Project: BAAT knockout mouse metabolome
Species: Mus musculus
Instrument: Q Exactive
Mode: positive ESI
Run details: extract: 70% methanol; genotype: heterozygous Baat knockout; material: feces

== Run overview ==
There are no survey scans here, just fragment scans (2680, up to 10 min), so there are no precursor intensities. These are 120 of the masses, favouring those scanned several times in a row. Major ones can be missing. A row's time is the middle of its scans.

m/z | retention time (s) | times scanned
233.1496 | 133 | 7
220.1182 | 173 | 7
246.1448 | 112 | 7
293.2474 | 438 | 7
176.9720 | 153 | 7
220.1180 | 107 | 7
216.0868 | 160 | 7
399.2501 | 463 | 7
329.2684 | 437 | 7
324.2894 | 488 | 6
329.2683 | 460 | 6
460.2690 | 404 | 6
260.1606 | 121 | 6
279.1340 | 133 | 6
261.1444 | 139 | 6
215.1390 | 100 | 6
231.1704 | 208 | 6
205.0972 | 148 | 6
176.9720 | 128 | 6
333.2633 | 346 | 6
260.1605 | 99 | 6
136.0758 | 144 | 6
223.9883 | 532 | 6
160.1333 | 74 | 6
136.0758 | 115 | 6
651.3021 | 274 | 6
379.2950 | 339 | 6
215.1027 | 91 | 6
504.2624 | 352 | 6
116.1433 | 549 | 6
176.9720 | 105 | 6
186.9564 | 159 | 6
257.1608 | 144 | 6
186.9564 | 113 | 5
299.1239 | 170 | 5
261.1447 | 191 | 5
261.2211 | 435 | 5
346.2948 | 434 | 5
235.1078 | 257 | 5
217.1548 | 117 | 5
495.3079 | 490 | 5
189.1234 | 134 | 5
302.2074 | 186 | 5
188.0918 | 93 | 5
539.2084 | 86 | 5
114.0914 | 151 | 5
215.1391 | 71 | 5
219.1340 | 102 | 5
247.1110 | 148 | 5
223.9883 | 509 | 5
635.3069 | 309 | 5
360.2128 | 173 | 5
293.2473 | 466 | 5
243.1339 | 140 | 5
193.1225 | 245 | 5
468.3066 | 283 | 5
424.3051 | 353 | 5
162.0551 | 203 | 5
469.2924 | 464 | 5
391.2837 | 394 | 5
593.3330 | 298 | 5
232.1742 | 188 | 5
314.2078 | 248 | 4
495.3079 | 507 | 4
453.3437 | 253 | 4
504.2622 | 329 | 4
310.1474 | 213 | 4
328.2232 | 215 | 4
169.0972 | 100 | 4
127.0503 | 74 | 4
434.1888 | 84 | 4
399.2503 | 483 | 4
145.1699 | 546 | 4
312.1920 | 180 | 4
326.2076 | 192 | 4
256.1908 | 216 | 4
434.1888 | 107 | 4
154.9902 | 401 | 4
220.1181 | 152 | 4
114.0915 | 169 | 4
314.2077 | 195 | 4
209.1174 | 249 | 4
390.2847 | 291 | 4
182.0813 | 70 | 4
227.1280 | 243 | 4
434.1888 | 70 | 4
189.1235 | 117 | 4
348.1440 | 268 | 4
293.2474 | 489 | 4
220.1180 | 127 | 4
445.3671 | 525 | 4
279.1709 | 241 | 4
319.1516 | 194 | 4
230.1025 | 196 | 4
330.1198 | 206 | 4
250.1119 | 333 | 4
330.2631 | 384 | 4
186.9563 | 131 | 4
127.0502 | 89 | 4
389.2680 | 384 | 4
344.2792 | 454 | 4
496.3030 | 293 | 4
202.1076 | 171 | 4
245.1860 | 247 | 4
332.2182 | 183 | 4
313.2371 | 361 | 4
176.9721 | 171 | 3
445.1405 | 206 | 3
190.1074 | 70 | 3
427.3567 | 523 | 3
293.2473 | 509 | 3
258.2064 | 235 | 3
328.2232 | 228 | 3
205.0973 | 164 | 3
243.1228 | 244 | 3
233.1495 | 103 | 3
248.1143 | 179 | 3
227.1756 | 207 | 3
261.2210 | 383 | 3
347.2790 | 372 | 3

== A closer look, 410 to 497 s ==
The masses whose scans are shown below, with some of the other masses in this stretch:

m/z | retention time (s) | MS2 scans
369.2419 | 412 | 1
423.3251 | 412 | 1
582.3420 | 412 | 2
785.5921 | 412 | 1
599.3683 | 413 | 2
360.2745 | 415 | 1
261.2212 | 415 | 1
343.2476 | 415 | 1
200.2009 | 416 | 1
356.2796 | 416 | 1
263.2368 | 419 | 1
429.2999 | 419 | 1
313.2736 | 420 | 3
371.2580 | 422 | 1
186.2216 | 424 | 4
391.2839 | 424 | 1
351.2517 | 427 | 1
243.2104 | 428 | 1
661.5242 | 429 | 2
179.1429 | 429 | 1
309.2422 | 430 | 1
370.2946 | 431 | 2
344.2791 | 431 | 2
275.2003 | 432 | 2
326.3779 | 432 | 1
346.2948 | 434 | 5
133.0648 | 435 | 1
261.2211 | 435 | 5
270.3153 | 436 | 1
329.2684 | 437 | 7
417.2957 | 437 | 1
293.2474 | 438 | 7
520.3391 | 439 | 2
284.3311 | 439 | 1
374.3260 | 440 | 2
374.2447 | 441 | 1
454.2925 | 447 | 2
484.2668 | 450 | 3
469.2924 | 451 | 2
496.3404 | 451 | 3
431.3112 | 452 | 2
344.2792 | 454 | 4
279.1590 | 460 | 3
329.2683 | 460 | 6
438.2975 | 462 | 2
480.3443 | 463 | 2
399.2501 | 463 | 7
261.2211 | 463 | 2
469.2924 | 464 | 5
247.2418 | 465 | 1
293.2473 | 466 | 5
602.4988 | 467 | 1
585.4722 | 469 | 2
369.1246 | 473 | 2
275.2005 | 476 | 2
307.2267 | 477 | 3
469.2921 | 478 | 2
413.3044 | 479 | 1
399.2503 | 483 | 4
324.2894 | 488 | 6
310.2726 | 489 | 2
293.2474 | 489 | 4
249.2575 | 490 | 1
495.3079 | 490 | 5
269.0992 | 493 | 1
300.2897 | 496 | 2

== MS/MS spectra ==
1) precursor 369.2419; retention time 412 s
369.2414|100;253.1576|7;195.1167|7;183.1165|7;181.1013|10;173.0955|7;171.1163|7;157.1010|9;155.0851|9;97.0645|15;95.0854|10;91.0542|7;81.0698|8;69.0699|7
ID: Ion formula probably C24H33O3+. Confidence 0.80.
Peak formulas, by exact mass: 69.0699 C5H9+; 81.0698 C6H9+; 91.0542 C7H7+; 95.0854 C7H11+; 97.0645 C6H9O+; 155.0851 C12H11+; 157.1010 C12H13+; 171.1163 C13H15+; 173.0955 C12H13O+; 181.1013 C14H13+; 183.1165 C14H15+; 195.1167 C15H15+; 253.1576 C18H21O+; 369.2414 C24H33O3+ precursor

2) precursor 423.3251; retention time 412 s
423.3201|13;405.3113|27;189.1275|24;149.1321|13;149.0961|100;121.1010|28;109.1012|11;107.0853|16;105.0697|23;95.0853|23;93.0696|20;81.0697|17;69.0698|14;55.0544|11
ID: Ion formula C29H43O2+; adduct and structure open. Confidence 0.99. Likely class: Prenol lipids.
Peak formulas, by exact mass: 55.0544 C4H7+; 69.0698 C5H9+; 81.0697 C6H9+; 93.0696 C7H9+; 95.0853 C7H11+; 105.0697 C8H9+; 107.0853 C8H11+; 109.1012 C8H13+; 121.1010 C9H13+; 149.0961 C10H13O+; 149.1321 C11H17+; 189.1275 C13H17O+

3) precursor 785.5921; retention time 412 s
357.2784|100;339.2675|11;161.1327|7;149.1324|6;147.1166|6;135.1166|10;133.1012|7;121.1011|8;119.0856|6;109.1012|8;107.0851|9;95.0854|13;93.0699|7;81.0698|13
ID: Ion formula C48H81O8+; adduct and structure open. Confidence 1.00. Likely class: Steroids and steroid derivatives.
Peak formulas, by exact mass: 81.0698 C6H9+; 93.0699 C7H9+; 95.0854 C7H11+; 107.0851 C8H11+; 109.1012 C8H13+; 119.0856 C9H11+; 121.1011 C9H13+; 133.1012 C10H13+; 135.1166 C10H15+; 147.1166 C11H15+; 149.1324 C11H17+; 161.1327 C12H17+; 339.2675 C24H35O+; 357.2784 C24H37O2+

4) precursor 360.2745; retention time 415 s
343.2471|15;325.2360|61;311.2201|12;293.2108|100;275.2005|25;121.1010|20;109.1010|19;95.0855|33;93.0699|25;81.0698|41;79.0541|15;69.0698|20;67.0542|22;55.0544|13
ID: Ion formula C19H38NO5+; adduct and structure open. Confidence 1.00.
Peak formulas, by exact mass: 55.0544 C4H7+; 67.0542 C5H7+; 69.0698 C5H9+; 79.0541 C6H7+; 81.0698 C6H9+; 93.0699 C7H9+; 95.0855 C7H11+; 109.1010 C8H13+; 121.1010 C9H13+; 275.2005 C18H27O2+; 293.2108 C18H29O3+; 325.2360 C19H33O4+ (loss of H2O + NH3); 343.2471 C19H35O5+ (loss of NH3)

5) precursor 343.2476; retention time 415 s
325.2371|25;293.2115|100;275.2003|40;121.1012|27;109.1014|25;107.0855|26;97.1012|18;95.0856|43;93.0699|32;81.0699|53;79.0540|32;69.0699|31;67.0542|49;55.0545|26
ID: Ion formula C19H35O5+; adduct and structure open. Confidence 1.00.
Peak formulas, by exact mass: 55.0545 C4H7+; 67.0542 C5H7+; 69.0699 C5H9+; 79.0540 C6H7+; 81.0699 C6H9+; 93.0699 C7H9+; 95.0856 C7H11+; 97.1012 C7H13+; 107.0855 C8H11+; 109.1014 C8H13+; 121.1012 C9H13+; 275.2003 C18H27O2+; 293.2115 C18H29O3+; 325.2371 C19H33O4+ (loss of H2O)

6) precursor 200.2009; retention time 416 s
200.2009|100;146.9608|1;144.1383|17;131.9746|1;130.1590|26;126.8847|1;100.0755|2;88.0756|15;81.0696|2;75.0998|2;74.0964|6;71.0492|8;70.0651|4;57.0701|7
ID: Ion C12H26NO+, likely [M+H]+ of C12H25NO; structure open. Confidence 0.99.
Chance of each structure for C12H25NO [M+H]+: N,N-dibutylbutanamide, CCCCN(CCCC)C(=O)CCC (47%); none of these (53%)
Peak formulas, by exact mass: 57.0701 C4H9+; 70.0651 C4H8N+; 71.0492 C4H7O+; 74.0964 C4H12N+; 81.0696 C6H9+; 88.0756 C4H10NO+; 100.0755 C5H10NO+; 130.1590 C8H20N+ (loss of C4H6O); 144.1383 C8H18NO+ (loss of C4H8); 200.2009 C12H26NO+ precursor

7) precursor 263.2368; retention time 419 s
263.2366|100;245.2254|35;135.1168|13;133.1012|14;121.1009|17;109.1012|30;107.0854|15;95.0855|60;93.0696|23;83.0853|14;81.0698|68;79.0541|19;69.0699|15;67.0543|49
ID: Ion formula C18H31O+; adduct and structure open. Confidence 1.00. Likely class: Fatty Acyls.
Peak formulas, by exact mass: 67.0543 C5H7+; 69.0699 C5H9+; 79.0541 C6H7+; 81.0698 C6H9+; 83.0853 C6H11+; 93.0696 C7H9+; 95.0855 C7H11+; 107.0854 C8H11+; 109.1012 C8H13+; 121.1009 C9H13+; 133.1012 C10H13+; 135.1168 C10H15+; 245.2254 C18H29+ (loss of H2O); 263.2366 C18H31O+ precursor

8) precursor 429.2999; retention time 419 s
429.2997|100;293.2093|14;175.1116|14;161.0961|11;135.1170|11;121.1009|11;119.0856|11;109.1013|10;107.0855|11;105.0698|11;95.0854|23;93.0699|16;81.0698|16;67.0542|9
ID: Ion formula C27H41O4+; adduct and structure open. Confidence 1.00.
Peak formulas, by exact mass: 67.0542 C5H7+; 81.0698 C6H9+; 93.0699 C7H9+; 95.0854 C7H11+; 105.0698 C8H9+; 107.0855 C8H11+; 109.1013 C8H13+; 119.0856 C9H11+; 121.1009 C9H13+; 135.1170 C10H15+; 161.0961 C11H13O+; 175.1116 C12H15O+; 429.2997 C27H41O4+ precursor

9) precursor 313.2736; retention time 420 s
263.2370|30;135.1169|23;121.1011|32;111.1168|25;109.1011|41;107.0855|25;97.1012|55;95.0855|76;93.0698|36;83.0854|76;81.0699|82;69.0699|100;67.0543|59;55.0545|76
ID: Ion formula C19H37O3+; adduct and structure open. Confidence 1.00. Likely class: Fatty Acyls.
Peak formulas, by exact mass: 55.0545 C4H7+; 67.0543 C5H7+; 69.0699 C5H9+; 81.0699 C6H9+; 83.0854 C6H11+; 93.0698 C7H9+; 95.0855 C7H11+; 97.1012 C7H13+; 107.0855 C8H11+; 109.1011 C8H13+; 111.1168 C8H15+; 121.1011 C9H13+; 135.1169 C10H15+; 263.2370 C18H31O+

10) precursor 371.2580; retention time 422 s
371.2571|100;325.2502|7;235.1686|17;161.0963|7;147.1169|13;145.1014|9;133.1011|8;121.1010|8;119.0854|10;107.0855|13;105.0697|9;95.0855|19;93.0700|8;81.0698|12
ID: Ion formula C24H35O3+; adduct and structure open. Confidence 1.00. Likely class: Steroids and steroid derivatives.
Peak formulas, by exact mass: 81.0698 C6H9+; 93.0700 C7H9+; 95.0855 C7H11+; 105.0697 C8H9+; 107.0855 C8H11+; 119.0854 C9H11+; 121.1010 C9H13+; 133.1011 C10H13+; 145.1014 C11H13+; 147.1169 C11H15+; 161.0963 C11H13O+; 235.1686 C15H23O2+; 371.2571 C24H35O3+ precursor

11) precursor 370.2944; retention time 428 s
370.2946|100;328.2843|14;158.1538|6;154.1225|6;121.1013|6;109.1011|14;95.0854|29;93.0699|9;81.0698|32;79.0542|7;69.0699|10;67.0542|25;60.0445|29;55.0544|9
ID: Ion formula probably C21H40NO4+. Confidence 0.57.
Peak formulas, by exact mass: 55.0544 C4H7+; 60.0445 C2H6NO+; 67.0542 C5H7+; 69.0699 C5H9+; 79.0542 C6H7+; 81.0698 C6H9+; 93.0699 C7H9+; 95.0854 C7H11+; 109.1011 C8H13+; 121.1013 C9H13+; 154.1225 C9H16NO+; 158.1538 C9H20NO+; 328.2843 C19H38NO3+ (loss of C2H2O); 370.2946 C21H40NO4+ precursor

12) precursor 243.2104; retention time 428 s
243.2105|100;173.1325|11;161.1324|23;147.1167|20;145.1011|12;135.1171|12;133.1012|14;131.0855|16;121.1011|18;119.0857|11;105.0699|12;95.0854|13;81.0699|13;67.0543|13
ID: Ion formula C18H27+; adduct and structure open. Confidence 1.00.
Peak formulas, by exact mass: 67.0543 C5H7+; 81.0699 C6H9+; 95.0854 C7H11+; 105.0699 C8H9+; 119.0857 C9H11+; 121.1011 C9H13+; 131.0855 C10H11+; 133.1012 C10H13+; 135.1171 C10H15+; 145.1011 C11H13+ (loss of C7H14); 147.1167 C11H15+ (loss of C7H12); 161.1324 C12H17+ (loss of C6H10); 173.1325 C13H17+ (loss of C5H10); 243.2105 C18H27+ precursor

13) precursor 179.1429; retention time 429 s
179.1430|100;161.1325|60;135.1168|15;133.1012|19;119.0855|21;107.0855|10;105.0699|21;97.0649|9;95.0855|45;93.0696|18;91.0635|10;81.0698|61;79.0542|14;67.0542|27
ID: Ion formula C12H19O+; adduct and structure open. Possibly formed in the source. Confidence 1.00.
Peak formulas, by exact mass: 67.0542 C5H7+; 79.0542 C6H7+; 81.0698 C6H9+ (loss of C6H10O); 93.0696 C7H9+ (loss of C5H10O); 95.0855 C7H11+ (loss of C5H8O); 97.0649 C6H9O+ (loss of C6H10); 105.0699 C8H9+ (loss of C4H10O); 107.0855 C8H11+ (loss of C4H8O); 119.0855 C9H11+ (loss of C3H8O); 133.1012 C10H13+ (loss of C2H6O); 135.1168 C10H15+ (loss of C2H4O); 161.1325 C12H17+ (loss of H2O); 179.1430 C12H19O+ precursor

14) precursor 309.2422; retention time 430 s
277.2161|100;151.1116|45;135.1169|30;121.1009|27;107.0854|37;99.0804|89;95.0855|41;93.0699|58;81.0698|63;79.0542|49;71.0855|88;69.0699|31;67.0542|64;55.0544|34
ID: Ion formula C19H33O3+; adduct and structure open. Confidence 1.00. Likely class: Fatty Acyls.
Peak formulas, by exact mass: 55.0544 C4H7+; 67.0542 C5H7+; 69.0699 C5H9+; 71.0855 C5H11+; 79.0542 C6H7+; 81.0698 C6H9+; 93.0699 C7H9+; 95.0855 C7H11+; 99.0804 C6H11O+; 107.0854 C8H11+; 121.1009 C9H13+; 135.1169 C10H15+; 151.1116 C10H15O+; 277.2161 C18H29O2+ (loss of CH4O)

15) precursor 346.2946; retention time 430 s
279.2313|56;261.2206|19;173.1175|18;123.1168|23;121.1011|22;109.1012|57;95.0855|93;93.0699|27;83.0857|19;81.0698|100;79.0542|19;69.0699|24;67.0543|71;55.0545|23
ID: Ion C19H40NO4+, likely [M+NH4]+ of C19H36O4; structure open. Confidence 0.94.
Peak formulas, by exact mass: 55.0545 C4H7+; 67.0543 C5H7+; 69.0699 C5H9+; 79.0542 C6H7+; 81.0698 C6H9+; 83.0857 C6H11+; 93.0699 C7H9+; 95.0855 C7H11+; 109.1012 C8H13+; 121.1011 C9H13+; 123.1168 C9H15+; 173.1175 C9H17O3+; 261.2206 C18H29O+; 279.2313 C18H31O2+

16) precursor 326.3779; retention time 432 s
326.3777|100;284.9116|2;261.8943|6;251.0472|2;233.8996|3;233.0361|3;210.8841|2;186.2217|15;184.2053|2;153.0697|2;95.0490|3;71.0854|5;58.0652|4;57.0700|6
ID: Ion formula C22H48N+; adduct and structure open. Confidence 0.99. Likely class: Organonitrogen compounds.
Peak formulas, by exact mass: 57.0700 C4H9+; 58.0652 C3H8N+; 71.0854 C5H11+; 184.2053 C12H26N+; 186.2217 C12H28N+; 326.3777 C22H48N+ precursor

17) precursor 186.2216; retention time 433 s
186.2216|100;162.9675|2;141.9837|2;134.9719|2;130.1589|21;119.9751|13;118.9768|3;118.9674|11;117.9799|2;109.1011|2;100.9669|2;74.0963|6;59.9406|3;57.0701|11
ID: Ion formula C12H28N+; adduct and structure open. Confidence 1.00. Likely class: Organonitrogen compounds.
Peak formulas, by exact mass: 57.0701 C4H9+; 74.0963 C4H12N+; 130.1589 C8H20N+ (loss of C4H8); 186.2216 C12H28N+ precursor

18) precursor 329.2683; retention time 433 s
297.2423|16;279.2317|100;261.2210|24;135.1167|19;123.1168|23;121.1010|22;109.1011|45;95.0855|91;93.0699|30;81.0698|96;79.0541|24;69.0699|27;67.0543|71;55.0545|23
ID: Appears at about the same time as scan 15, and the two masses fit one molecule, C19H36O4, as [M+NH4]+ there and [M+H]+ here. The ion is then C19H37O4+.
Peak formulas, by exact mass: 55.0545 C4H7+; 67.0543 C5H7+; 69.0699 C5H9+; 79.0541 C6H7+; 81.0698 C6H9+; 93.0699 C7H9+; 95.0855 C7H11+; 109.1011 C8H13+; 121.1010 C9H13+; 123.1168 C9H15+; 135.1167 C10H15+; 261.2210 C18H29O+; 279.2317 C18H31O2+; 297.2423 C18H33O3+ (loss of CH4O)

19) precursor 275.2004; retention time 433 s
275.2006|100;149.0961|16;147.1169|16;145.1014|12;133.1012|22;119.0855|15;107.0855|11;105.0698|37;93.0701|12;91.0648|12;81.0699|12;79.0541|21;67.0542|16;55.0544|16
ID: Ion formula C18H27O2+; adduct and structure open. Confidence 1.00. Likely class: Fatty Acyls.
Peak formulas, by exact mass: 55.0544 C4H7+; 67.0542 C5H7+; 79.0541 C6H7+; 81.0699 C6H9+; 93.0701 C7H9+; 105.0698 C8H9+; 107.0855 C8H11+; 119.0855 C9H11+; 133.1012 C10H13+; 145.1014 C11H13+; 147.1169 C11H15+; 149.0961 C10H13O+; 275.2006 C18H27O2+ precursor

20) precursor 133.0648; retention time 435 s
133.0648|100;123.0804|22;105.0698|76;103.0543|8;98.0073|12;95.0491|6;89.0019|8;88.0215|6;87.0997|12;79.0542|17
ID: Ion formula C9H9O+; adduct and structure open. Confidence 1.00. Likely class: Benzene and substituted derivatives.
Peak formulas, by exact mass: 79.0542 C6H7+ (loss of C3H2O); 95.0491 C6H7O+ (loss of C3H2); 103.0543 C8H7+ (loss of CH2O); 105.0698 C8H9+ (loss of CO); 133.0648 C9H9O+ precursor

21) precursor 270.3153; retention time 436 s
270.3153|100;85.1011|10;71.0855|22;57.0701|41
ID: Ion formula C18H40N+; adduct and structure open. Confidence 1.00. Likely class: Organonitrogen compounds.
Peak formulas, by exact mass: 57.0701 C4H9+; 71.0855 C5H11+; 85.1011 C6H13+; 270.3153 C18H40N+ precursor

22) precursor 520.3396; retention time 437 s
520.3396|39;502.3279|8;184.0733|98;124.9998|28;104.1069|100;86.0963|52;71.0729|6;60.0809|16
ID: lysophosphatidylcholine; LPC 18:2; C26H50NO7P; [M+H]+.
Peak formulas, by exact mass: 60.0809 C3H10N+; 86.0963 C5H12N+; 104.1069 C5H14NO+; 124.9998 C2H6O4P+; 184.0733 C5H15NO4P+; 502.3279 C26H49NO6P+ (loss of H2O); 520.3396 C26H51NO7P+ precursor

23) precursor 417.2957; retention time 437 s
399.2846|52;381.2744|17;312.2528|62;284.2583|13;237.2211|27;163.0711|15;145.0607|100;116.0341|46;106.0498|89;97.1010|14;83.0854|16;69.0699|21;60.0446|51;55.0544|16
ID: Ion C21H41N2O6+, likely [M+H]+ of C21H40N2O6; structure open. Confidence 0.97. Likely class: Carboxylic acids and derivatives.
Chance of each structure for C21H40N2O6 [M+H]+: CCCCCCCCCCCCCC(O)CC(=O)NCC(=O)NC(CO)C(=O)O (in silico) (15%); CC(C)CCCCCCCCCCC(O)CC(=O)NCC(=O)NC(CO)C(=O)O (in silico) (6%); none of these (79%)
Peak formulas, by exact mass: 55.0544 C4H7+; 60.0446 C2H6NO+; 69.0699 C5H9+; 83.0854 C6H11+; 97.1010 C7H13+; 106.0498 C3H8NO3+; 116.0341 C4H6NO3+; 145.0607 C5H9N2O3+; 163.0711 C5H11N2O4+; 237.2211 C16H29O+; 284.2583 C17H34NO2+; 312.2528 C18H34NO3+; 381.2744 C21H37N2O4+ (loss of 2 H2O); 399.2846 C21H39N2O5+ (loss of H2O)

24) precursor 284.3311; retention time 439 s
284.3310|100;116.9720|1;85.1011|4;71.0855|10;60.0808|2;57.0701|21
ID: Ion formula C19H42N+; adduct and structure open. Confidence 1.00. Likely class: Organonitrogen compounds.
Peak formulas, by exact mass: 57.0701 C4H9+; 60.0808 C3H10N+; 71.0855 C5H11+; 85.1011 C6H13+; 284.3310 C19H42N+ precursor

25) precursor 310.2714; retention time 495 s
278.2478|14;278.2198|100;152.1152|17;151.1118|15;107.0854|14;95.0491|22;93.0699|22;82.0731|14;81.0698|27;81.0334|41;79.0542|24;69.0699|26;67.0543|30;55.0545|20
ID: Fragments with one fitting formula: 107.0854 C8H11+, 95.0491 C6H7O+, 93.0699 C7H9+, 81.0698 C6H9+, 81.0334 C5H5O+, 79.0542 C6H7+, 69.0699 C5H9+, 67.0543 C5H7+, 55.0545 C4H7+.

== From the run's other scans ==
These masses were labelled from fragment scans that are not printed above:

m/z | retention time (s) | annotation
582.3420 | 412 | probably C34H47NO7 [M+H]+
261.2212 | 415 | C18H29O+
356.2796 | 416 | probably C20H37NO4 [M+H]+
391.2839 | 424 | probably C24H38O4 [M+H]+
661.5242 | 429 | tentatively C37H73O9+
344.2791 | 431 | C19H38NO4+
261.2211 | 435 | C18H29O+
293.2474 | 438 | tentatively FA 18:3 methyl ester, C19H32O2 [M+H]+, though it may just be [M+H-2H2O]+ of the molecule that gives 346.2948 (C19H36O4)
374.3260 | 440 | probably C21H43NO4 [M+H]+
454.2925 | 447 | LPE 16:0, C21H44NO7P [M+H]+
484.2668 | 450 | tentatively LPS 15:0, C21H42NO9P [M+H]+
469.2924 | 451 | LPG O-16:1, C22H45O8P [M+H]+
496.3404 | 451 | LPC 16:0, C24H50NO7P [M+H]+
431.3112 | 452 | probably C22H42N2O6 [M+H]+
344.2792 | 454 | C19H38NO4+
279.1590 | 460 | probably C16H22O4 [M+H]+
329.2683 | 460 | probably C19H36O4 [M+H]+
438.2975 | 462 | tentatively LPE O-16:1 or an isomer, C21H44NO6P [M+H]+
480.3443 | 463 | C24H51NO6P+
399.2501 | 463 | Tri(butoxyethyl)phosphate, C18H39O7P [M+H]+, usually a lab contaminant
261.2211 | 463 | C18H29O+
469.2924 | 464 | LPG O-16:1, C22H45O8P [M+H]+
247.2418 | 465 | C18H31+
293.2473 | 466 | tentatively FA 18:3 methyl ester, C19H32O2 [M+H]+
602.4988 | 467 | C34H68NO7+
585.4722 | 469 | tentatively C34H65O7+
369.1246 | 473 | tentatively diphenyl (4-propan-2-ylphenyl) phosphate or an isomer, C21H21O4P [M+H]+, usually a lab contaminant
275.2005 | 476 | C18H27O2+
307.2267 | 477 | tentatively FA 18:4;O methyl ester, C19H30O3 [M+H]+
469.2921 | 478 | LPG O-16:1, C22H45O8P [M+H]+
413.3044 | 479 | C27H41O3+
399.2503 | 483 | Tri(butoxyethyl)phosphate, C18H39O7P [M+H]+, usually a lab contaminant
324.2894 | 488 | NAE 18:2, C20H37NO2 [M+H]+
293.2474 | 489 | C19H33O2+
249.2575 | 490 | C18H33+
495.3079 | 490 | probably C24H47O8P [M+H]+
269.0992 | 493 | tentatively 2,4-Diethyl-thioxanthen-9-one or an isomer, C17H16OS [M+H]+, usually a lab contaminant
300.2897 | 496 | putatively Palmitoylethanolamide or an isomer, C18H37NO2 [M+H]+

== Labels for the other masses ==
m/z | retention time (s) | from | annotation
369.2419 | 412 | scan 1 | tentatively C24H33O3+
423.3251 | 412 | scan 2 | C29H43O2+
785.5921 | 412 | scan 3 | C48H81O8+
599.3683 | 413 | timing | probably [M+NH4]+ of the molecule that gives 582.3420 (C34H47NO7)
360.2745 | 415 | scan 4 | C19H38NO5+
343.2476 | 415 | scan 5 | C19H35O5+
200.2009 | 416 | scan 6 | probably C12H25NO [M+H]+
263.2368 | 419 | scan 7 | C18H31O+
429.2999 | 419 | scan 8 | C27H41O4+
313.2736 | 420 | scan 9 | C19H37O3+
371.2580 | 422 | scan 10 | C24H35O3+
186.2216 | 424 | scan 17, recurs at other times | C12H28N+ (perhaps background, or a peak's tail)
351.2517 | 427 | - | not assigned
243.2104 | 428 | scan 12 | C18H27+
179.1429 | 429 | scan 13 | C12H19O+
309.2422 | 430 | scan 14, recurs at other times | C19H33O3+ (perhaps background, or a peak's tail)
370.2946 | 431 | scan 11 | tentatively C21H40NO4+
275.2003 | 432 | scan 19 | C18H27O2+
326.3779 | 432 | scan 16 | C22H48N+
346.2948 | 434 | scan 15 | probably C19H36O4 [M+NH4]+
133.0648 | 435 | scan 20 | C9H9O+
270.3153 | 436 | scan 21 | C18H40N+
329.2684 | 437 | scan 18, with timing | probably [M+H]+ of the molecule that gives 346.2948 (C19H36O4)
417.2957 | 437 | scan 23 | probably C21H40N2O6 [M+H]+
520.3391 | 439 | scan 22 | LPC 18:2, C26H50NO7P [M+H]+
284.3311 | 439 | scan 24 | C19H42N+
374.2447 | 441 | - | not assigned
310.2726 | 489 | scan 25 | not assigned

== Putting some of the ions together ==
- At 412 s, 2 masses probably come from one molecule, C34H47NO7: 582.3420 [M+H]+ and 599.3683 [M+NH4]+.
- At 434 s, 2 masses probably come from one molecule, C19H36O4: 346.2948 [M+NH4]+ and 329.2684 [M+H]+.